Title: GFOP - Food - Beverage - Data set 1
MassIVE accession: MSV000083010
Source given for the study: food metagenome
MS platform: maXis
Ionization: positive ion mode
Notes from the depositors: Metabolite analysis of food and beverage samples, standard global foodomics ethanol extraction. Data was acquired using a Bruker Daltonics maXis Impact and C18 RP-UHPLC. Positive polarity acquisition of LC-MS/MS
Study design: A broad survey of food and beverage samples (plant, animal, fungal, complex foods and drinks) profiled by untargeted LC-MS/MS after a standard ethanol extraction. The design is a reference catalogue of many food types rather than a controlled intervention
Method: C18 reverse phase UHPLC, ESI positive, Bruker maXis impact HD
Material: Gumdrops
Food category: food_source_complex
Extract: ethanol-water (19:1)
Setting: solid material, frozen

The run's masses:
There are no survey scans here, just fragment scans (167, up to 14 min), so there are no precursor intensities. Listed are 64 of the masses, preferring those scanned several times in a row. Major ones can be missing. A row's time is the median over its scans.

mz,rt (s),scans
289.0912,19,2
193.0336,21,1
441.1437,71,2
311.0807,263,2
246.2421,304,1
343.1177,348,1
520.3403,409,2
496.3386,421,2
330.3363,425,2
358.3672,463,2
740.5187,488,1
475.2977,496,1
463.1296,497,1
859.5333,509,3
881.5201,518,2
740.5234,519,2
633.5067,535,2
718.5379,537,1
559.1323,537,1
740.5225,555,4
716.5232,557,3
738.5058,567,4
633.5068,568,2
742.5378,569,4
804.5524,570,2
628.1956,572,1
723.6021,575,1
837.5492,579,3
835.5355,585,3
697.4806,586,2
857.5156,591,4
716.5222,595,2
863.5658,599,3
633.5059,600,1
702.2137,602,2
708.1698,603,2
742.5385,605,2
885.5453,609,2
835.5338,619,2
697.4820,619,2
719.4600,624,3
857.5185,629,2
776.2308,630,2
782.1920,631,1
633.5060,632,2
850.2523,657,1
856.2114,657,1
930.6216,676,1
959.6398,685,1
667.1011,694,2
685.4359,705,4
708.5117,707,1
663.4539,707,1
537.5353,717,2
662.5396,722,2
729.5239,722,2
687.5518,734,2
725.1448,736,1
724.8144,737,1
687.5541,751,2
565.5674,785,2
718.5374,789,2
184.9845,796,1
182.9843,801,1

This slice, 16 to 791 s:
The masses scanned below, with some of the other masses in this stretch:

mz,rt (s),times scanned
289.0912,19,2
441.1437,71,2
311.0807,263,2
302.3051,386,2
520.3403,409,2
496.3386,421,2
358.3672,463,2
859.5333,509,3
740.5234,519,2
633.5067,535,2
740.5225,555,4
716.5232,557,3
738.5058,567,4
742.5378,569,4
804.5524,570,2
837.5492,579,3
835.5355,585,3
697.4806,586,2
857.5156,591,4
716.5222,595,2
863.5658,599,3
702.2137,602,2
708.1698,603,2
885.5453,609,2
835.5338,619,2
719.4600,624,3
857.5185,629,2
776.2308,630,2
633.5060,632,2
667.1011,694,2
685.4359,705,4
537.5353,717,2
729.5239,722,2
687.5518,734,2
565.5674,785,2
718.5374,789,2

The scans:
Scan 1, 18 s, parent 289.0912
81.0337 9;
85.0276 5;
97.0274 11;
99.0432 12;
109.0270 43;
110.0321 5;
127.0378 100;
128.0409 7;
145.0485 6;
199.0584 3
Composition C12H17O8+; not identified further.
Peak formulas, by exact mass: 81.0337: C5H5O+; 85.0276: C4H5O2+; 97.0274: C5H5O2+; 99.0432: C5H7O2+; 109.0270: C6H5O2+; 127.0378: C6H7O3+; 145.0485: C6H9O4+

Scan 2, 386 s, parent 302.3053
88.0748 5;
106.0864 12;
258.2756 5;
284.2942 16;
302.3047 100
Composition C18H40NO2+; not identified further.
Peak formulas, by exact mass: 284.2942: C18H38NO+ (loss of H2O); 302.3047: C18H40NO2+ precursor

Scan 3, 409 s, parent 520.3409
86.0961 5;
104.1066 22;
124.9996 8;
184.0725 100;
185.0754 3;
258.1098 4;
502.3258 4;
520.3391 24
Lipid: LPC 18:2 (C26H50NO7P, [M+H]+). The chain is known only by its carbons and double bonds.
Peak formulas, by exact mass: 86.0961: C5H12N+; 104.1066: C5H14NO+; 124.9996: C2H6O4P+; 184.0725: C5H15NO4P+; 502.3258: C26H49NO6P+ (loss of H2O); 520.3391: C26H51NO7P+ precursor

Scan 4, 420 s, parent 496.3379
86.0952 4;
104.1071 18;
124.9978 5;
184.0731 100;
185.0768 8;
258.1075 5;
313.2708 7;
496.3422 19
Lipid: LPC 16:0 (C24H50NO7P, [M+H]+).
Peak formulas, by exact mass: 86.0952: C5H12N+; 104.1071: C5H14NO+; 184.0731: C5H15NO4P+; 313.2708: C19H37O3+; 496.3422: C24H51NO7P+ precursor

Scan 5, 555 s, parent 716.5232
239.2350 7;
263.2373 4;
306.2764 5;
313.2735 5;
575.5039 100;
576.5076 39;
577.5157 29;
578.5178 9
PE 34:2, C39H74NO8P, [M+H]+; phosphatidylethanolamine by its class-specific fragments.
Peak formulas, by exact mass: 239.2350: C16H31O+; 306.2764: C20H36NO+; 577.5157: C37H69O4+

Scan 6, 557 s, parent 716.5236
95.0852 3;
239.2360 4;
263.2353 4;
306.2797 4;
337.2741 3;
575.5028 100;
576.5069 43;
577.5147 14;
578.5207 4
[M+H]+ of PE 34:2, C39H74NO8P (rule-based lipid annotation). Sum composition; the individual chains are not resolved.
Peak formulas, by exact mass: 239.2360: C16H31O+; 263.2353: C18H31O+; 577.5147: C37H69O4+

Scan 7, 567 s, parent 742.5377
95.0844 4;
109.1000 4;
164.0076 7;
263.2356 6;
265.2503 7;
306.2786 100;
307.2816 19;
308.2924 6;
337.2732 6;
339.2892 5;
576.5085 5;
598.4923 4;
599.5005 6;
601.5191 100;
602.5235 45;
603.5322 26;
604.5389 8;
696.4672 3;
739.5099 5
Level 3: PE 36:3 | C41H76NO8P | [M+H]+.
Peak formulas, by exact mass: 95.0844: C7H11+; 263.2356: C18H31O+; 265.2503: C18H33O+; 308.2924: C20H38NO+; 598.4923: C35H69NO4P+; 599.5005: C39H67O4+; 603.5322: C39H71O4+

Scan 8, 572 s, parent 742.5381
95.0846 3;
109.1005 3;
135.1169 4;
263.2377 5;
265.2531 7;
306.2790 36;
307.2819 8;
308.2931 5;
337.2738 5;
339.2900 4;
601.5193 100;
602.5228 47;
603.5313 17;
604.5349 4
Fragments are those of a phosphatidylethanolamine. Mass fits PE 36:3, C41H76NO8P, as [M+H]+.
Peak formulas, by exact mass: 308.2931: C20H38NO+; 603.5313: C39H71O4+

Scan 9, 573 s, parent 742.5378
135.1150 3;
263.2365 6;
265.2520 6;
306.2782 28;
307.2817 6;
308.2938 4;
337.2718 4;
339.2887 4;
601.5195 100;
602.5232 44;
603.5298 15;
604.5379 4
Fragments are those of a phosphatidylethanolamine. Mass fits PE 36:3, C41H76NO8P, as [M+H]+.
Peak formulas, by exact mass: 265.2520: C18H33O+; 306.2782: C20H36NO+; 308.2938: C20H38NO+; 603.5298: C39H71O4+

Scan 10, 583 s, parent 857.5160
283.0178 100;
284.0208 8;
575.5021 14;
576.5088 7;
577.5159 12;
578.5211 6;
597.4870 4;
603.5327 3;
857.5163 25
Likely formula C43H79O13P ([M+Na]+, ion C43H79NaO13P+).
Peak formulas, by exact mass: 283.0178: C6H13NaO9P+; 575.5021: C37H67O4+; 577.5159: C37H69O4+; 857.5163: C43H79NaO13P+ precursor

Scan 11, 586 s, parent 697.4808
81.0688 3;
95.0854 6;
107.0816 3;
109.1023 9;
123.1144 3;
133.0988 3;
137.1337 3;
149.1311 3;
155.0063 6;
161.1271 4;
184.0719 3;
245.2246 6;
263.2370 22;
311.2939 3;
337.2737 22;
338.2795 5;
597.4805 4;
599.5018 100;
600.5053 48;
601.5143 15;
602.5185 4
Likely formula C39H69O8P ([M+H]+, ion C39H70O8P+).
Peak formulas, by exact mass: 95.0854: C7H11+; 245.2246: C18H29+; 599.5018: C39H67O4+ (loss of H3PO4); 601.5143: C39H69O4+ (loss of HO4P)

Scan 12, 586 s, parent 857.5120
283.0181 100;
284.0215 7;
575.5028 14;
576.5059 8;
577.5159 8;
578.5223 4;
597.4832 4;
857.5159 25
Likely formula C43H79O13P ([M+Na]+, ion C43H79NaO13P+). Likely class: Glycerophospholipids.
Peak formulas, by exact mass: 283.0181: C6H13NaO9P+; 577.5159: C37H69O4+; 857.5159: C43H79NaO13P+ precursor

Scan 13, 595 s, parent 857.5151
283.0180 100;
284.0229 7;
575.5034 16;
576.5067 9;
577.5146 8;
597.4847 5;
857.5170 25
Likely formula C43H79O13P ([M+Na]+, ion C43H79NaO13P+).
Peak formulas, by exact mass: 283.0180: C6H13NaO9P+; 597.4847: C39H65O4+; 857.5170: C43H79NaO13P+ precursor

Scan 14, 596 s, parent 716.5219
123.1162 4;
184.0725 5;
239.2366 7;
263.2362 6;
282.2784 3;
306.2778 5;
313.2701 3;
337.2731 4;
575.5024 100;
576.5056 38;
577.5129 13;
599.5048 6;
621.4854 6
Composition C39H75NO8P+; not identified further. Likely class: Glycerophospholipids.
Peak formulas, by exact mass: 123.1162: C9H15+; 184.0725: C5H15NO4P+; 239.2366: C16H31O+; 263.2362: C18H31O+; 306.2778: C20H36NO+; 337.2731: C21H37O3+; 575.5024: C37H67O4+

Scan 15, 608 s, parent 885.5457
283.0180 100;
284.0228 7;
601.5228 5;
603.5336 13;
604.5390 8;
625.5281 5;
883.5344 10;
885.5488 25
Likely formula C45H83O13P ([M+Na]+, ion C45H83NaO13P+).
Peak formulas, by exact mass: 283.0180: C6H13NaO9P+; 603.5336: C39H71O4+; 885.5488: C45H83NaO13P+ precursor

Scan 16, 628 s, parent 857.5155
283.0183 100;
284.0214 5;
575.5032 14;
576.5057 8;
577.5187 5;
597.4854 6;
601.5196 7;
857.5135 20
Likely formula C43H79O13P ([M+Na]+, ion C43H79NaO13P+).
Peak formulas, by exact mass: 283.0183: C6H13NaO9P+; 597.4854: C39H65O4+; 857.5135: C43H79NaO13P+ precursor

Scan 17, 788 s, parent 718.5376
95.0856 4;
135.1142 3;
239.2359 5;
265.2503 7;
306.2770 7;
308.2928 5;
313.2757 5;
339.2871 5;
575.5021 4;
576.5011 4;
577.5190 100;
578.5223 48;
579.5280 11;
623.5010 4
PE 34:1, C39H76NO8P, [M+H]+; phosphatidylethanolamine by its class-specific fragments. Only the total of carbons and double bonds is known.
Peak formulas, by exact mass: 239.2359: C16H31O+; 265.2503: C18H33O+; 306.2770: C20H36NO+; 308.2928: C20H38NO+; 339.2871: C21H39O3+; 575.5021: C37H67O4+

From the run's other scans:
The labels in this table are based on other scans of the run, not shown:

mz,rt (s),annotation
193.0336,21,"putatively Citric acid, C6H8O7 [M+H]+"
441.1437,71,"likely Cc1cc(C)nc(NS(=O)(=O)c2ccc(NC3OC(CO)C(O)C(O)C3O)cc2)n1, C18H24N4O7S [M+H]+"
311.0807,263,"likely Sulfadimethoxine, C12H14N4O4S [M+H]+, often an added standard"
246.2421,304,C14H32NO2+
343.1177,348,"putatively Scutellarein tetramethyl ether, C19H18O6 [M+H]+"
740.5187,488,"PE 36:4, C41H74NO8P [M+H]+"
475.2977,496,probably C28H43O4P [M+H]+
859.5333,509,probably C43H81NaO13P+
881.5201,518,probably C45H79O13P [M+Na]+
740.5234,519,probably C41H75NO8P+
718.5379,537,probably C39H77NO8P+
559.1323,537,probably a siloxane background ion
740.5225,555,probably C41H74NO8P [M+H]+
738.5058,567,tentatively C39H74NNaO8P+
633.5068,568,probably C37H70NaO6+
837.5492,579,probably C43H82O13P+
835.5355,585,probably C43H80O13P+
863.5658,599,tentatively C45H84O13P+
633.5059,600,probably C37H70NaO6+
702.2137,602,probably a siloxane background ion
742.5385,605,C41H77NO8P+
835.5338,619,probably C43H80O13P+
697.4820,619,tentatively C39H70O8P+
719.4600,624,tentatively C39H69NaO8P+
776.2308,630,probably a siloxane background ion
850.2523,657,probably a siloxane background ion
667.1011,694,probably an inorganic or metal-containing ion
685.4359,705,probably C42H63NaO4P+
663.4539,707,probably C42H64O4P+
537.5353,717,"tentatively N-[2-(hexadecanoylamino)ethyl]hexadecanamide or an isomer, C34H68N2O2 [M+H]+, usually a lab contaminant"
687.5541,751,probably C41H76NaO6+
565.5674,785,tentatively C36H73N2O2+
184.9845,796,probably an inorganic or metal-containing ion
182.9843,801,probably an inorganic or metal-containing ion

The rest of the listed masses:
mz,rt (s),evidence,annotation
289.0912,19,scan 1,C12H17O8+
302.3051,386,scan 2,C18H40NO2+
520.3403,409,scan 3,"LPC 18:2, C26H50NO7P [M+H]+"
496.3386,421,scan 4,"LPC 16:0, C24H50NO7P [M+H]+"
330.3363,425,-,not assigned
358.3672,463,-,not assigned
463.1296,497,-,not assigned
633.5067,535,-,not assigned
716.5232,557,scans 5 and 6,"PE 34:2, C39H74NO8P [M+H]+"
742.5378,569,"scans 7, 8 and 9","PE 36:3, C41H76NO8P [M+H]+"
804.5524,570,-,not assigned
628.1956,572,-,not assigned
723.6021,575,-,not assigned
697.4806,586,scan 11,probably C39H69O8P [M+H]+
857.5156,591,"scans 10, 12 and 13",probably C43H79O13P [M+Na]+
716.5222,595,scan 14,C39H75NO8P+
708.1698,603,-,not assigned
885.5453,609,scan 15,probably C45H83O13P [M+Na]+
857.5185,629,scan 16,probably C43H79O13P [M+Na]+
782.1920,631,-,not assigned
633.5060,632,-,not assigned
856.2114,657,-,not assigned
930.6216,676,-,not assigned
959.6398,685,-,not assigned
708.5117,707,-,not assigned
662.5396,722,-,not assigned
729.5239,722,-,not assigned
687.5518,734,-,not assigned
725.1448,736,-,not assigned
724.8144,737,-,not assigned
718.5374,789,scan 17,"PE 34:1, C39H76NO8P [M+H]+"